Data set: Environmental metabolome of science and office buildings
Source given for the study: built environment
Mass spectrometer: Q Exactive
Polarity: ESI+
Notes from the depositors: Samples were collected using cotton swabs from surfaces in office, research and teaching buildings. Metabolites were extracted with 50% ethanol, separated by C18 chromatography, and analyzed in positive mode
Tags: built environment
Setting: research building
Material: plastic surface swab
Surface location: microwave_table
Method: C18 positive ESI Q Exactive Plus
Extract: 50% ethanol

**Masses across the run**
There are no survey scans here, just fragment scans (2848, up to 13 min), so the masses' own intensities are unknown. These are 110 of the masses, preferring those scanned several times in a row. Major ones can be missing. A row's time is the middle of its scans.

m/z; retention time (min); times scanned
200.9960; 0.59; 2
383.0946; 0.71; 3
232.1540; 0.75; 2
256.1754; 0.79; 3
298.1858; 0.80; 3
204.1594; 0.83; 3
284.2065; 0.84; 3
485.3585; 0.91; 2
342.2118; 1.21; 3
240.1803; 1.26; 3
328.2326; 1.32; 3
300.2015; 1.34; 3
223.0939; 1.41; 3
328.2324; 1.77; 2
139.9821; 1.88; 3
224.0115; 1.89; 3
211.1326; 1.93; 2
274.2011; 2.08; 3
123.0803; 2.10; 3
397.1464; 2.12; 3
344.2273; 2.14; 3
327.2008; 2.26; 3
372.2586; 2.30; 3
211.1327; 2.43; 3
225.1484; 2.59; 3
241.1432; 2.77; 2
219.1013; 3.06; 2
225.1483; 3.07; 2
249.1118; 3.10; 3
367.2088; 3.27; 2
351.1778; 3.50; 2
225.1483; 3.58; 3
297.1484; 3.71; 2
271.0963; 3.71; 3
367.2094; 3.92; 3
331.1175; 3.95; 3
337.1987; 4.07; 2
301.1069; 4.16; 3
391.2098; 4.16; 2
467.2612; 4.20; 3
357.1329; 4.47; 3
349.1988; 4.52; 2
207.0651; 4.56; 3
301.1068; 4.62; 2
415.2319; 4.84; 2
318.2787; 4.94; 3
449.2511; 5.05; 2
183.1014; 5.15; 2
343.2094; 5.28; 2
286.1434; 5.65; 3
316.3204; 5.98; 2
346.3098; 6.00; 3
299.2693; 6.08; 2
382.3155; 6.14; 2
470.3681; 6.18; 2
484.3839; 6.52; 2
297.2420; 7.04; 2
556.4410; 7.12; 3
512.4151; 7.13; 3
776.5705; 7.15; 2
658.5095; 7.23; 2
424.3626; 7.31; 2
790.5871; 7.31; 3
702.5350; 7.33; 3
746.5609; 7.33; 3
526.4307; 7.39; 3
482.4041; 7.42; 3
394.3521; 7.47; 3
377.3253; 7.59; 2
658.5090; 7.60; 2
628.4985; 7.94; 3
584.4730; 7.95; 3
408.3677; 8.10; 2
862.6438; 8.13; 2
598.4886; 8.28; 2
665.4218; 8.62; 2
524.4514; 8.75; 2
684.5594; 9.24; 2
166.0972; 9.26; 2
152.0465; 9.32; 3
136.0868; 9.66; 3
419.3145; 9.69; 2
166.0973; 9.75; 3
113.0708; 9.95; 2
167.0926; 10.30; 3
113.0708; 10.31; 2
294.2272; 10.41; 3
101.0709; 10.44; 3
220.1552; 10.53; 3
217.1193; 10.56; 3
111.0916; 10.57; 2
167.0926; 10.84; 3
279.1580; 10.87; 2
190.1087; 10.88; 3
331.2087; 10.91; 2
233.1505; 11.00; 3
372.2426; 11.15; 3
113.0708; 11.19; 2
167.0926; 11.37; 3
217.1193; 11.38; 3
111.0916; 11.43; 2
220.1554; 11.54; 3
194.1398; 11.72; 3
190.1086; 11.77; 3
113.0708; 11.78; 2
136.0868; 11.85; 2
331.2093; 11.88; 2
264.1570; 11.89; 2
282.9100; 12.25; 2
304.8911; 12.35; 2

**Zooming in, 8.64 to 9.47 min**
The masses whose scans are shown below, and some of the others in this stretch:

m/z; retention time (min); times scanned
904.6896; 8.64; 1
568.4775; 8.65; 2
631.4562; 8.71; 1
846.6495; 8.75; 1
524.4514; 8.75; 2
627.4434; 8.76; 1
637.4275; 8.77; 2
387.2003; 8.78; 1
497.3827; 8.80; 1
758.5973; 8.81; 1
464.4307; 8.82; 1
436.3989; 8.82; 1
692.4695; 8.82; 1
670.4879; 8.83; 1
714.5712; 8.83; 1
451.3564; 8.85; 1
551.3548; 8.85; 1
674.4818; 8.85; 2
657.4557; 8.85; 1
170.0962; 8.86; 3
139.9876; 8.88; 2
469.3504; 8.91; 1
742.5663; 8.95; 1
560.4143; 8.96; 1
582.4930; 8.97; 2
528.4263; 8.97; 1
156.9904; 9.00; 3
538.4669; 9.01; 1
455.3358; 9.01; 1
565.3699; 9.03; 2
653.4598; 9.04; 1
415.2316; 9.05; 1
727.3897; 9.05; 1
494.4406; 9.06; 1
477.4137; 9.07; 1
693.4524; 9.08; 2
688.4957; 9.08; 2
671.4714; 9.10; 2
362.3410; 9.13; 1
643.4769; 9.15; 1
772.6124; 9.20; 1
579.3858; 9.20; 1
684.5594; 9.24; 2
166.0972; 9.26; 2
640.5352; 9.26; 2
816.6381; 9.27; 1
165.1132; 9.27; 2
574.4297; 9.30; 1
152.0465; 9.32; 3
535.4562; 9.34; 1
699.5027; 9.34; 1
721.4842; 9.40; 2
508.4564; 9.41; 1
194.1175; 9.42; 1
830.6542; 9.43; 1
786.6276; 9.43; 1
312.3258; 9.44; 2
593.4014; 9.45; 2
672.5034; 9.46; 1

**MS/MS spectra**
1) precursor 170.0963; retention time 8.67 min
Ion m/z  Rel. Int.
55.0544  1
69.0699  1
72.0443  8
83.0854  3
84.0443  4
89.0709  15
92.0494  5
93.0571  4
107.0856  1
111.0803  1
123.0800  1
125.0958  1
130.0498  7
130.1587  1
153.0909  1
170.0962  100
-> The ion is C12H12N+.

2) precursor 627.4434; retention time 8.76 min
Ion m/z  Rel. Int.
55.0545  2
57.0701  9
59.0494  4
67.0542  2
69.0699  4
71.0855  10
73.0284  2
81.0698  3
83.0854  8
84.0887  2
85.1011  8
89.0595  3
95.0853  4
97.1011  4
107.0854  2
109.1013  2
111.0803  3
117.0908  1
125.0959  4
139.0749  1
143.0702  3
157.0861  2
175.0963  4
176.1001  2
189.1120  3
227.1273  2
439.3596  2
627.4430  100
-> By mass alone: 157.0861 C8H13O3+, 143.0702 C7H11O3+, 125.0959 C8H13O+, 117.0908 C6H13O2+, 111.0803 C7H11O+, 109.1013 C8H13+, 107.0854 C8H11+, 97.1011 C7H13+, 95.0853 C7H11+, 89.0595 C4H9O2+, 85.1011 C6H13+, 83.0854 C6H11+, 81.0698 C6H9+, 73.0284 C3H5O2+, 71.0855 C5H11+, 69.0699 C5H9+, 67.0542 C5H7+, 59.0494 C3H7O+, 57.0701 C4H9+, 55.0545 C4H7+.

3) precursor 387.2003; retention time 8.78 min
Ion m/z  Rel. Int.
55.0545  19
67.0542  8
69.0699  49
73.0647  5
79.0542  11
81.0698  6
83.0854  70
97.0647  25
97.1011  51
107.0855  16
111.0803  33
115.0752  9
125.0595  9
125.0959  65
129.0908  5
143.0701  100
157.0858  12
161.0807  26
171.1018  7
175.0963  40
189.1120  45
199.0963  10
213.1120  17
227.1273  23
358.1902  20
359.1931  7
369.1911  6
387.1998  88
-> Likely formula C19H30O8 ([M+H]+, ion C19H31O8+). Estimated probability 0.79.
Peak formulas, by exact mass: m/z 55.0545 C4H7+; m/z 67.0542 C5H7+; m/z 69.0699 C5H9+; m/z 73.0647 C4H9O+; m/z 79.0542 C6H7+; m/z 81.0698 C6H9+; m/z 83.0854 C6H11+; m/z 97.0647 C6H9O+; m/z 97.1011 C7H13+; m/z 107.0855 C8H11+; m/z 111.0803 C7H11O+; m/z 115.0752 C6H11O2+; m/z 125.0595 C7H9O2+; m/z 125.0959 C8H13O+; m/z 129.0908 C7H13O2+; m/z 143.0701 C7H11O3+; m/z 157.0858 C8H13O3+; m/z 161.0807 C7H13O4+; m/z 171.1018 C9H15O3+; m/z 175.0963 C8H15O4+; m/z 189.1120 C9H17O4+ (C10H14O4 lost); m/z 199.0963 C10H15O4+ (C9H16O4 lost); m/z 213.1120 C11H17O4+ (C8H14O4 lost); m/z 227.1273 C12H19O4+ (C7H12O4 lost); m/z 369.1911 C19H29O7+ (H2O lost); m/z 387.1998 C19H31O8+ (precursor)

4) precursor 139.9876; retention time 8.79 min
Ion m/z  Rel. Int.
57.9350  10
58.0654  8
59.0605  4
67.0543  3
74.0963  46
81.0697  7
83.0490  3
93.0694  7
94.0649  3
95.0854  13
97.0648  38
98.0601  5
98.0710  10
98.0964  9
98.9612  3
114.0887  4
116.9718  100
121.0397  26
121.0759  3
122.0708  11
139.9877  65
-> Likely inorganic or metal-containing ion. A better scan would help confirm this. Estimated probability 0.78.

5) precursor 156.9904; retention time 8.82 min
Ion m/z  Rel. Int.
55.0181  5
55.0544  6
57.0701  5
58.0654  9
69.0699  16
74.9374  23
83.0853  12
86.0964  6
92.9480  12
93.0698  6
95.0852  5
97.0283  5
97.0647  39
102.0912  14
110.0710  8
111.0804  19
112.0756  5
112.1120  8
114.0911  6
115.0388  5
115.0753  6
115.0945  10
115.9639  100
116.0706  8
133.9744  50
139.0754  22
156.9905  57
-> Likely inorganic or metal-containing ion. A better scan would help confirm this. Estimated probability 0.78.

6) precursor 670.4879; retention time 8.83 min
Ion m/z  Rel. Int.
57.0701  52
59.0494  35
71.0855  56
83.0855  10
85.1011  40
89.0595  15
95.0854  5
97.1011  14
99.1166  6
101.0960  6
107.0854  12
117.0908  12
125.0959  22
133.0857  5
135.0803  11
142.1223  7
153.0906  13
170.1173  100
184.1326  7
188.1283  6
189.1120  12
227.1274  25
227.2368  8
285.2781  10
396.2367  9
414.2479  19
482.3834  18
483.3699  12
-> Likely formula C37H67NO9 ([M+H]+, ion C37H68NO9+). Estimated probability 0.91.
Peak formulas, by exact mass: m/z 57.0701 C4H9+; m/z 59.0494 C3H7O+; m/z 71.0855 C5H11+; m/z 83.0855 C6H11+; m/z 85.1011 C6H13+; m/z 95.0854 C7H11+; m/z 97.1011 C7H13+; m/z 99.1166 C7H15+; m/z 101.0960 C6H13O+; m/z 107.0854 C8H11+; m/z 117.0908 C6H13O2+; m/z 125.0959 C8H13O+; m/z 135.0803 C9H11O+; m/z 142.1223 C8H16NO+; m/z 153.0906 C9H13O2+; m/z 170.1173 C9H16NO2+; m/z 184.1326 C10H18NO2+; m/z 188.1283 C9H18NO3+; m/z 189.1120 C9H17O4+; m/z 227.1274 C12H19O4+; m/z 227.2368 C15H31O+; m/z 285.2781 C18H37O2+; m/z 396.2367 C21H34NO6+; m/z 414.2479 C21H36NO7+; m/z 482.3834 C28H52NO5+ (C9H16O4 lost)

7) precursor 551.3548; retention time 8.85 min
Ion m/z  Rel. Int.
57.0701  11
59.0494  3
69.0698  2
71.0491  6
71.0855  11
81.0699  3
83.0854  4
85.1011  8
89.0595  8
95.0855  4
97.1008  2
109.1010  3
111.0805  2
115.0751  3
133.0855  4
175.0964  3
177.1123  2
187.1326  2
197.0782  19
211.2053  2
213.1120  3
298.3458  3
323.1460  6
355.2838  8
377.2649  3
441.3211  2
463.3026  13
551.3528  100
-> By mass alone: 133.0855 C6H13O3+, 115.0751 C6H11O2+, 111.0805 C7H11O+, 109.1010 C8H13+, 97.1008 C7H13+, 95.0855 C7H11+, 89.0595 C4H9O2+, 85.1011 C6H13+, 83.0854 C6H11+, 81.0699 C6H9+, 71.0855 C5H11+, 71.0491 C4H7O+, 69.0698 C5H9+, 59.0494 C3H7O+, 57.0701 C4H9+.

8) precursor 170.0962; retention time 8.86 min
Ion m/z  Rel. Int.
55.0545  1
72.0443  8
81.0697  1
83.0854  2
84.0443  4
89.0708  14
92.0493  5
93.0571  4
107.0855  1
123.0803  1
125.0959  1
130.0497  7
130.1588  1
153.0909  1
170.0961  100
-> The ion is C12H12N+. Possibly formed in the source.

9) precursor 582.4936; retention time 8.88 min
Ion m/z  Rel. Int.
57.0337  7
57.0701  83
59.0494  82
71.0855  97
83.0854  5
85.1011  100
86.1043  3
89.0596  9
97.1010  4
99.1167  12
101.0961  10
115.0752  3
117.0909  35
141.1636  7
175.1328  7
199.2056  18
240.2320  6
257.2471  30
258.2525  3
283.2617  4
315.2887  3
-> Likely formula C31H64O8 ([M+NH4]+, ion C31H68NO8+). Estimated probability 0.95.
Peak formulas, by exact mass: m/z 57.0337 C3H5O+; m/z 57.0701 C4H9+; m/z 59.0494 C3H7O+; m/z 71.0855 C5H11+; m/z 83.0854 C6H11+; m/z 85.1011 C6H13+; m/z 99.1167 C7H15+; m/z 101.0961 C6H13O+; m/z 117.0909 C6H13O2+; m/z 141.1636 C10H21+; m/z 175.1328 C9H19O3+; m/z 199.2056 C13H27O+; m/z 240.2320 C15H30NO+; m/z 257.2471 C16H33O2+
Candidates for C31H64O8 [M+NH4]+, with the chance of each: CCCCCCCCCCOCC(C)OCC(C)OCC(C)OCC(C)OCC(C)OCC(C)OCC(C)O (in silico), p=0.11; CCCCCCCCCCCCOCC(C)OCC(C)OCC(C)OCC(C)OCC(C)OCCOCCO, p=0.06; CCCCCCCCCCCCCOCC(C)OCC(C)OCC(C)OCC(C)OCCOCCOCCO, p=0.05; other, p=0.78

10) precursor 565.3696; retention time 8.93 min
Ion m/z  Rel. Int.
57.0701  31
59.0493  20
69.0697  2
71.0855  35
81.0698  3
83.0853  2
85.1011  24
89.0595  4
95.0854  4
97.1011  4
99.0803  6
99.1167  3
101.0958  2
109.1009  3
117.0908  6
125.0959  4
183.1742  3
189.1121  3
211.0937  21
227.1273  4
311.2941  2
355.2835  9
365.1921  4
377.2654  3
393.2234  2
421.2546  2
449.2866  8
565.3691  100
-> By mass alone: 125.0959 C8H13O+, 117.0908 C6H13O2+, 109.1009 C8H13+, 99.1167 C7H15+, 99.0803 C6H11O+, 97.1011 C7H13+, 95.0854 C7H11+, 89.0595 C4H9O2+, 85.1011 C6H13+, 83.0853 C6H11+, 81.0698 C6H9+, 71.0855 C5H11+, 59.0493 C3H7O+, 57.0701 C4H9+. Tentative formulas, best first: C30H54NaO8+ 0.15; C27H53N2O10+ 0.13.

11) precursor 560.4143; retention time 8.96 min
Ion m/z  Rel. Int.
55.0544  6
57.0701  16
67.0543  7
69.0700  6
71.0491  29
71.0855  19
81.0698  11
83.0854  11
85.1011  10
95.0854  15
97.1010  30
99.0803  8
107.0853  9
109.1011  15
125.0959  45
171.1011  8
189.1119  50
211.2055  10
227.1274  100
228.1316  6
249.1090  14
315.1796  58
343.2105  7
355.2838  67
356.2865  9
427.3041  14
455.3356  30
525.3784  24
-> Ion formula probably C30H58NO8+.
Peak formulas, by exact mass: m/z 55.0544 C4H7+; m/z 57.0701 C4H9+; m/z 67.0543 C5H7+; m/z 69.0700 C5H9+; m/z 71.0491 C4H7O+; m/z 71.0855 C5H11+; m/z 81.0698 C6H9+; m/z 83.0854 C6H11+; m/z 85.1011 C6H13+; m/z 95.0854 C7H11+; m/z 97.1010 C7H13+; m/z 99.0803 C6H11O+; m/z 107.0853 C8H11+; m/z 109.1011 C8H13+; m/z 125.0959 C8H13O+; m/z 171.1011 C9H15O3+; m/z 189.1119 C9H17O4+; m/z 211.2055 C14H27O+; m/z 227.1274 C12H19O4+; m/z 315.1796 C16H27O6+; m/z 343.2105 C18H31O6+; m/z 355.2838 C21H39O4+; m/z 427.3041 C24H43O6+ (C6H15NO2 lost); m/z 455.3356 C26H47O6+ (C4H11NO2 lost); m/z 525.3784 C30H53O7+ (H2O + NH3 lost)

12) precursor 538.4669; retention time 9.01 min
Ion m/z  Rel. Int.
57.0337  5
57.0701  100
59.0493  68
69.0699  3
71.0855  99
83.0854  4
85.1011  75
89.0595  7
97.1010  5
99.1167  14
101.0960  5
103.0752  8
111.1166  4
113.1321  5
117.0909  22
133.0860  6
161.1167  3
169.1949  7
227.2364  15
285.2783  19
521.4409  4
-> Likely formula C29H60O7 ([M+NH4]+, ion C29H64NO7+). Estimated probability 0.91.
Peak formulas, by exact mass: m/z 57.0337 C3H5O+; m/z 57.0701 C4H9+; m/z 59.0493 C3H7O+; m/z 71.0855 C5H11+; m/z 83.0854 C6H11+; m/z 85.1011 C6H13+; m/z 97.1010 C7H13+; m/z 99.1167 C7H15+; m/z 101.0960 C6H13O+; m/z 103.0752 C5H11O2+; m/z 111.1166 C8H15+; m/z 113.1321 C8H17+; m/z 117.0909 C6H13O2+; m/z 169.1949 C12H25+; m/z 227.2364 C15H31O+; m/z 285.2783 C18H37O2+; m/z 521.4409 C29H61O7+ (NH3 lost)
Candidates for C29H60O7 [M+NH4]+, with the chance of each: CCCCCCCCCCCCCOCC(C)OCC(C)OCC(C)OCC(C)OCCOCCO, p=0.25; CCCCCCCCCCCCCCOCC(C)OCC(C)OCC(C)OCCOCCOCCO, p=0.04; CCCCCCCCCCCCCCCOCC(C)OCC(C)OCCOCCOCCOCCO, p=0.03; other, p=0.68

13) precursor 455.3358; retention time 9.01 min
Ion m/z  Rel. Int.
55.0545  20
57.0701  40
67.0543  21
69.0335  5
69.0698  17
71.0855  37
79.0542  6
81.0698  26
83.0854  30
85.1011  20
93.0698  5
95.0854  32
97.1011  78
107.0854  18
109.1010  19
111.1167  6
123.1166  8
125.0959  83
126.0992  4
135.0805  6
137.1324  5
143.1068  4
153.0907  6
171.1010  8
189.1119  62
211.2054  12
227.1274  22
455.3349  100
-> Tentative formulas, best first: C26H47O6+ 0.84. Top candidate: [M+H]+ of C26H46O6. Assuming C26H47O6+: fragment formulas: 227.1274 C12H19O4+, 211.2054 C14H27O+, 189.1119 C9H17O4+, 171.1010 C9H15O3+, 153.0907 C9H13O2+, 143.1068 C8H15O2+, 137.1324 C10H17+, 135.0805 C9H11O+, 125.0959 C8H13O+, 123.1166 C9H15+, 111.1167 C8H15+, 109.1010 C8H13+, 107.0854 C8H11+, 97.1011 C7H13+, 95.0854 C7H11+, 93.0698 C7H9+, 85.1011 C6H13+, 83.0854 C6H11+, 81.0698 C6H9+, 79.0542 C6H7+, 71.0855 C5H11+, 69.0698 C5H9+, 69.0335 C4H5O+, 67.0543 C5H7+, 57.0701 C4H9+, 55.0545 C4H7+.

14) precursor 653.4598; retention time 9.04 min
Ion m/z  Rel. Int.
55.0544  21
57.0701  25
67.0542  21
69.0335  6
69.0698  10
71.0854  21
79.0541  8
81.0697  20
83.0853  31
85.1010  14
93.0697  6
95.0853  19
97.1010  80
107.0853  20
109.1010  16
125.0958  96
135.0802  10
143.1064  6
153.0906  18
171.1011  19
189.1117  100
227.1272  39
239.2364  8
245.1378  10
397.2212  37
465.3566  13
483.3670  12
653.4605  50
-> Ion formula probably C37H65O9+. Estimated probability 0.77.
Peak formulas, by exact mass: m/z 55.0544 C4H7+; m/z 57.0701 C4H9+; m/z 67.0542 C5H7+; m/z 69.0335 C4H5O+; m/z 69.0698 C5H9+; m/z 71.0854 C5H11+; m/z 79.0541 C6H7+; m/z 81.0697 C6H9+; m/z 83.0853 C6H11+; m/z 85.1010 C6H13+; m/z 93.0697 C7H9+; m/z 95.0853 C7H11+; m/z 97.1010 C7H13+; m/z 107.0853 C8H11+; m/z 109.1010 C8H13+; m/z 125.0958 C8H13O+; m/z 135.0802 C9H11O+; m/z 143.1064 C8H15O2+; m/z 153.0906 C9H13O2+; m/z 171.1011 C9H15O3+; m/z 189.1117 C9H17O4+; m/z 227.1272 C12H19O4+; m/z 239.2364 C16H31O+; m/z 245.1378 C12H21O5+; m/z 397.2212 C21H33O7+; m/z 465.3566 C28H49O5+ (C9H16O4 lost); m/z 483.3670 C28H51O6+ (C9H14O3 lost); m/z 653.4605 C37H65O9+ (precursor)

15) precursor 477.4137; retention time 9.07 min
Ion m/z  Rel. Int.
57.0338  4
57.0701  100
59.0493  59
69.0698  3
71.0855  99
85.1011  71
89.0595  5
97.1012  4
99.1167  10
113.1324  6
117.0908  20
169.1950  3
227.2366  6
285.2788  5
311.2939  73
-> Likely formula C27H56O6 ([M+H]+, ion C27H57O6+). Estimated probability 0.96.
Peak formulas, by exact mass: m/z 57.0701 C4H9+; m/z 59.0493 C3H7O+; m/z 71.0855 C5H11+; m/z 85.1011 C6H13+; m/z 97.1012 C7H13+; m/z 99.1167 C7H15+; m/z 113.1324 C8H17+; m/z 117.0908 C6H13O2+; m/z 227.2366 C15H31O+; m/z 285.2788 C18H37O2+ (C9H20O4 lost)
Candidates for C27H56O6 [M+H]+, with the chance of each: CCCCCCCCCCCCOCC(C)OCC(C)OCC(C)OCC(C)OCC(C)O (in silico), p=0.16; CCCCCCCCCCCCOC(C)COC(C)COC(C)COC(C)COC(C)CO, p=0.16; other, p=0.68

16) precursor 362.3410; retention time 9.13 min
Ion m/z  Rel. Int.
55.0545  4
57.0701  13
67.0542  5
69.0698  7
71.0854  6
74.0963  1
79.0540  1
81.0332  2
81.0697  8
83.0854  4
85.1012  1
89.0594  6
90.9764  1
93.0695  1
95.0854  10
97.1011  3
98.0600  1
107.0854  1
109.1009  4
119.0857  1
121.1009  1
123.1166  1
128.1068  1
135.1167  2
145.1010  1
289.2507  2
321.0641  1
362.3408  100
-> The ion is C24H44NO+. Estimated probability 1.00.
Peak formulas, by exact mass: m/z 55.0545 C4H7+; m/z 57.0701 C4H9+; m/z 67.0542 C5H7+; m/z 69.0698 C5H9+; m/z 71.0854 C5H11+; m/z 74.0963 C4H12N+; m/z 79.0540 C6H7+; m/z 81.0332 C5H5O+; m/z 81.0697 C6H9+; m/z 83.0854 C6H11+; m/z 85.1012 C6H13+; m/z 93.0695 C7H9+; m/z 95.0854 C7H11+; m/z 97.1011 C7H13+; m/z 98.0600 C5H8NO+; m/z 107.0854 C8H11+; m/z 109.1009 C8H13+; m/z 119.0857 C9H11+; m/z 121.1009 C9H13+; m/z 123.1166 C9H15+; m/z 128.1068 C7H14NO+; m/z 135.1167 C10H15+; m/z 145.1010 C11H13+; m/z 362.3408 C24H44NO+ (precursor)

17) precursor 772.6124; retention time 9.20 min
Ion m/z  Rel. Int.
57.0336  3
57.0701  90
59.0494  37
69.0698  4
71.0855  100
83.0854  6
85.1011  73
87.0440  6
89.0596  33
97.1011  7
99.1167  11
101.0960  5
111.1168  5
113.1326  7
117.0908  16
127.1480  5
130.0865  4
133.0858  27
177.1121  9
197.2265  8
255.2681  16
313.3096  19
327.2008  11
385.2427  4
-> Likely formula C40H82O12 ([M+NH4]+, ion C40H86NO12+). Estimated probability 0.94.
Peak formulas, by exact mass: m/z 57.0701 C4H9+; m/z 59.0494 C3H7O+; m/z 71.0855 C5H11+; m/z 83.0854 C6H11+; m/z 85.1011 C6H13+; m/z 87.0440 C4H7O2+; m/z 89.0596 C4H9O2+; m/z 97.1011 C7H13+; m/z 99.1167 C7H15+; m/z 101.0960 C6H13O+; m/z 111.1168 C8H15+; m/z 113.1326 C8H17+; m/z 117.0908 C6H13O2+; m/z 127.1480 C9H19+; m/z 133.0858 C6H13O3+; m/z 177.1121 C8H17O4+; m/z 197.2265 C14H29+; m/z 255.2681 C17H35O+; m/z 313.3096 C20H41O2+; m/z 327.2008 C14H31O8+
Candidates for C40H82O12 [M+NH4]+, with the chance of each: CCCCCCCCCCCCCCOCC(C)OCC(C)OCC(C)OCC(C)OCCOCCOCCOCCOCCOCCOCCO (in silico), p=0.12; CCCCCCCCCCCCOCC(C)OCC(C)OCC(C)OCC(C)OCC(C)OCC(C)OCCOCCOCCOCCOCCO, p=0.05; CCCCCCCCCCCCCOCC(C)OCC(C)OCC(C)OCC(C)OCC(C)OCCOCCOCCOCCOCCOCCO, p=0.03; other, p=0.80

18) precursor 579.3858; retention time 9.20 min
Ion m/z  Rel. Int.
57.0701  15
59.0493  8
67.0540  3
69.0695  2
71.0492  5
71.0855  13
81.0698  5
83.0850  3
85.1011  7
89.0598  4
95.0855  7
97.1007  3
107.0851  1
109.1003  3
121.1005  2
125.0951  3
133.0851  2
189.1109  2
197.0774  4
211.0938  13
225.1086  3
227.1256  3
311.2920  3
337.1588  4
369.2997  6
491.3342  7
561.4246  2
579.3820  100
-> By mass alone: 107.0851 C8H11+, 97.1007 C7H13+, 95.0855 C7H11+, 89.0598 C4H9O2+, 85.1011 C6H13+, 83.0850 C6H11+, 81.0698 C6H9+, 71.0855 C5H11+, 71.0492 C4H7O+, 69.0695 C5H9+, 67.0540 C5H7+, 59.0493 C3H7O+, 57.0701 C4H9+.

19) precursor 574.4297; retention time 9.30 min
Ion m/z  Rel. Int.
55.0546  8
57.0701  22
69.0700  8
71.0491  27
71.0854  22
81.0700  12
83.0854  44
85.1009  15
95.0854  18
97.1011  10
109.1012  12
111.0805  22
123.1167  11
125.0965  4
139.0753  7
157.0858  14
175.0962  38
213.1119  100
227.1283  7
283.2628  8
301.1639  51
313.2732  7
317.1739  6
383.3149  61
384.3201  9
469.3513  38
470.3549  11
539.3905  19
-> By mass alone: 157.0858 C8H13O3+, 139.0753 C8H11O2+, 123.1167 C9H15+, 111.0805 C7H11O+, 109.1012 C8H13+, 97.1011 C7H13+, 95.0854 C7H11+, 85.1009 C6H13+, 83.0854 C6H11+, 81.0700 C6H9+, 71.0854 C5H11+, 71.0491 C4H7O+, 69.0700 C5H9+, 57.0701 C4H9+, 55.0546 C4H7+. Tentative formulas, best first: C31H60NO8+ 0.39.

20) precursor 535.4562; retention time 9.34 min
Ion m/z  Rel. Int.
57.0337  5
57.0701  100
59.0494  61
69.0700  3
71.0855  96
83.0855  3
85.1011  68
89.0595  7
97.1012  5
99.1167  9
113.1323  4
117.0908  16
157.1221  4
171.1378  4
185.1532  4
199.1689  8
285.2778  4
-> Ion formula probably C30H63O7+. Estimated probability 0.67.
Peak formulas, by exact mass: m/z 57.0337 C3H5O+; m/z 57.0701 C4H9+; m/z 59.0494 C3H7O+; m/z 71.0855 C5H11+; m/z 85.1011 C6H13+; m/z 97.1012 C7H13+; m/z 99.1167 C7H15+; m/z 117.0908 C6H13O2+; m/z 171.1378 C10H19O2+; m/z 199.1689 C12H23O2+

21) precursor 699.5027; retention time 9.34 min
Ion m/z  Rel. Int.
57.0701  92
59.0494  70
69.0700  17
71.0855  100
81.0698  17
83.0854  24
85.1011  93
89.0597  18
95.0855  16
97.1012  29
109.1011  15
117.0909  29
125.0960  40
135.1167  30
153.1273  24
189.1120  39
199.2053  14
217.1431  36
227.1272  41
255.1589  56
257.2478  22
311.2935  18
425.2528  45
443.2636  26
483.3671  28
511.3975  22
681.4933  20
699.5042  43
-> Ion formula probably C39H71O10+. Another ion of the same compound would help confirm this. Estimated probability 0.51.
Peak formulas, by exact mass: m/z 57.0701 C4H9+; m/z 59.0494 C3H7O+; m/z 69.0700 C5H9+; m/z 71.0855 C5H11+; m/z 81.0698 C6H9+; m/z 83.0854 C6H11+; m/z 85.1011 C6H13+; m/z 95.0855 C7H11+; m/z 97.1012 C7H13+; m/z 109.1011 C8H13+; m/z 117.0909 C6H13O2+; m/z 125.0960 C8H13O+; m/z 135.1167 C10H15+; m/z 153.1273 C10H17O+; m/z 189.1120 C9H17O4+; m/z 199.2053 C13H27O+; m/z 217.1431 C11H21O4+; m/z 227.1272 C12H19O4+; m/z 255.1589 C14H23O4+; m/z 257.2478 C16H33O2+; m/z 311.2935 C20H39O2+; m/z 425.2528 C23H37O7+; m/z 443.2636 C23H39O8+; m/z 483.3671 C28H51O6+; m/z 511.3975 C30H55O6+ (C9H16O4 lost); m/z 681.4933 C39H69O9+ (H2O lost); m/z 699.5042 C39H71O10+ (precursor)

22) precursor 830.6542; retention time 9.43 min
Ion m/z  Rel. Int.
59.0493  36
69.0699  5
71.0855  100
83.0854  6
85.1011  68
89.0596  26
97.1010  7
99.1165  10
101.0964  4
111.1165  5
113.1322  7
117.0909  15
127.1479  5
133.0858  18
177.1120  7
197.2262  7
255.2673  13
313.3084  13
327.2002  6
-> Likely formula C43H88O13 ([M+NH4]+, ion C43H92NO13+). Estimated probability 0.94.
Peak formulas, by exact mass: m/z 59.0493 C3H7O+; m/z 69.0699 C5H9+; m/z 71.0855 C5H11+; m/z 83.0854 C6H11+; m/z 85.1011 C6H13+; m/z 89.0596 C4H9O2+; m/z 97.1010 C7H13+; m/z 99.1165 C7H15+; m/z 101.0964 C6H13O+; m/z 111.1165 C8H15+; m/z 113.1322 C8H17+; m/z 117.0909 C6H13O2+; m/z 127.1479 C9H19+; m/z 133.0858 C6H13O3+; m/z 177.1120 C8H17O4+; m/z 197.2262 C14H29+; m/z 255.2673 C17H35O+; m/z 327.2002 C14H31O8+
Candidates for C43H88O13 [M+NH4]+, with the chance of each: CCCCCCCCCCCCCCOCC(C)OCC(C)OCC(C)OCC(C)OCC(C)OCCOCCOCCOCCOCCOCCOCCO (in silico), p=0.17; CCCCCCCCCCCCCOCC(C)OCC(C)OCC(C)OCC(C)OCC(C)OCC(C)OCCOCCOCCOCCOCCOCCO, p=0.05; other, p=0.78

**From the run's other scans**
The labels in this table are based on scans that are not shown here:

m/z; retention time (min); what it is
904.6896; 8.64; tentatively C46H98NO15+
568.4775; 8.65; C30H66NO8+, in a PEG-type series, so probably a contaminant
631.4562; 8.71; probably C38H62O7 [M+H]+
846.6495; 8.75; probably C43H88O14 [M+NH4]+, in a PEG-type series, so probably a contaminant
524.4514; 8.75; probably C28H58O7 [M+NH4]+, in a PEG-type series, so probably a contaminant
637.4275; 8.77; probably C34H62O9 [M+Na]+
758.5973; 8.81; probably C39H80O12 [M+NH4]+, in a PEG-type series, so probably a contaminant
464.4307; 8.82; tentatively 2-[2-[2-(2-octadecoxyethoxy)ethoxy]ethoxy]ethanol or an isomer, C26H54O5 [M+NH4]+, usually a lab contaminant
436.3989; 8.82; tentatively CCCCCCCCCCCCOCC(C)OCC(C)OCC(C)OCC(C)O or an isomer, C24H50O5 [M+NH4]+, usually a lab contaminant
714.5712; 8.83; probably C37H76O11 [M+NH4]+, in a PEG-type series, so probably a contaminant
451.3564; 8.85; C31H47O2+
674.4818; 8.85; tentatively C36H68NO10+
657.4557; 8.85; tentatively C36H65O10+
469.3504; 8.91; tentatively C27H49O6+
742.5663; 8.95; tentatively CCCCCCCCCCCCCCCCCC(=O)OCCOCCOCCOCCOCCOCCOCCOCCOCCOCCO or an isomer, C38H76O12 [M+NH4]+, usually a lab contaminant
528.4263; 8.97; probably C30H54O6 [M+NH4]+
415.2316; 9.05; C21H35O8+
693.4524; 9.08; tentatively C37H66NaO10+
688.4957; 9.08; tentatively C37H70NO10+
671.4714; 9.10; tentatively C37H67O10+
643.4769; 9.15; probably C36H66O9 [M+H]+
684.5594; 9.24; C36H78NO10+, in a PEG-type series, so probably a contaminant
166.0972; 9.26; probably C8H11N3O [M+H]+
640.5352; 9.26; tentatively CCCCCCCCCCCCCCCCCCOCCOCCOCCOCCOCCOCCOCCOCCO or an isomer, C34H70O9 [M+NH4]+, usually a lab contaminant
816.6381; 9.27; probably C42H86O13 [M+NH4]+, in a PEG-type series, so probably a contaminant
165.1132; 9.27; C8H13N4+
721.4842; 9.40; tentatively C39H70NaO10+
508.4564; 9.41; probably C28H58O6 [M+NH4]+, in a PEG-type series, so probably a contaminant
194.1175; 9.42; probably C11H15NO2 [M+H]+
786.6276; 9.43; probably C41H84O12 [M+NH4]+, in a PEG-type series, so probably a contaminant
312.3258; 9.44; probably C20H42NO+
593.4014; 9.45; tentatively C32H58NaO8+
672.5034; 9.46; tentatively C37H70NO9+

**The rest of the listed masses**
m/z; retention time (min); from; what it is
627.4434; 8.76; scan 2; unknown
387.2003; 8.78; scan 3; probably C19H30O8 [M+H]+
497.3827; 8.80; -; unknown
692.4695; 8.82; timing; probably [M+Na]+ of the molecule that gives 670.4879 (C37H67NO9)
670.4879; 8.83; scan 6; probably C37H67NO9 [M+H]+
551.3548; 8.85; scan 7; unknown
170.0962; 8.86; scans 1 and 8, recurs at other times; probably C12H12N+ (perhaps background, or a peak's tail)
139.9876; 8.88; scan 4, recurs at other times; probably an inorganic or metal-containing ion (perhaps background, or a peak's tail)
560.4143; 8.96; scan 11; tentatively C30H58NO8+
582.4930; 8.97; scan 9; probably C31H64O8 [M+NH4]+, in a PEG-type series, so probably a contaminant
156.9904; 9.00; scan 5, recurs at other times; probably an inorganic or metal-containing ion (perhaps background, or a peak's tail)
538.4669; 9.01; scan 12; probably C29H60O7 [M+NH4]+, in a PEG-type series, so probably a contaminant
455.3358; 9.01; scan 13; unknown
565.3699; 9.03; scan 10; unknown
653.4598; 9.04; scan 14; tentatively C37H65O9+
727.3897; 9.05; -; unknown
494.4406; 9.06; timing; probably [M+NH4]+ of the molecule that gives 477.4137 (C27H56O6)
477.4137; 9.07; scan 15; probably C27H56O6 [M+H]+
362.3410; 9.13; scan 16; C24H44NO+
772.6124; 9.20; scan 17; probably C40H82O12 [M+NH4]+, in a PEG-type series, so probably a contaminant
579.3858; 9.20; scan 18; unknown
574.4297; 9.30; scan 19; unknown
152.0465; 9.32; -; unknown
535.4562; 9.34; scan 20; tentatively C30H63O7+
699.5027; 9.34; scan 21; tentatively C39H71O10+
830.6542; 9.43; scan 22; probably C43H88O13 [M+NH4]+, in a PEG-type series, so probably a contaminant

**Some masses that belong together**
- At 8.83 min, 2 masses probably come from one molecule, C37H67NO9: 670.4879 [M+H]+ and 692.4695 [M+Na]+.
- At 9.07 min, 2 masses probably come from one molecule, C27H56O6: 477.4137 [M+H]+ and 494.4406 [M+NH4]+.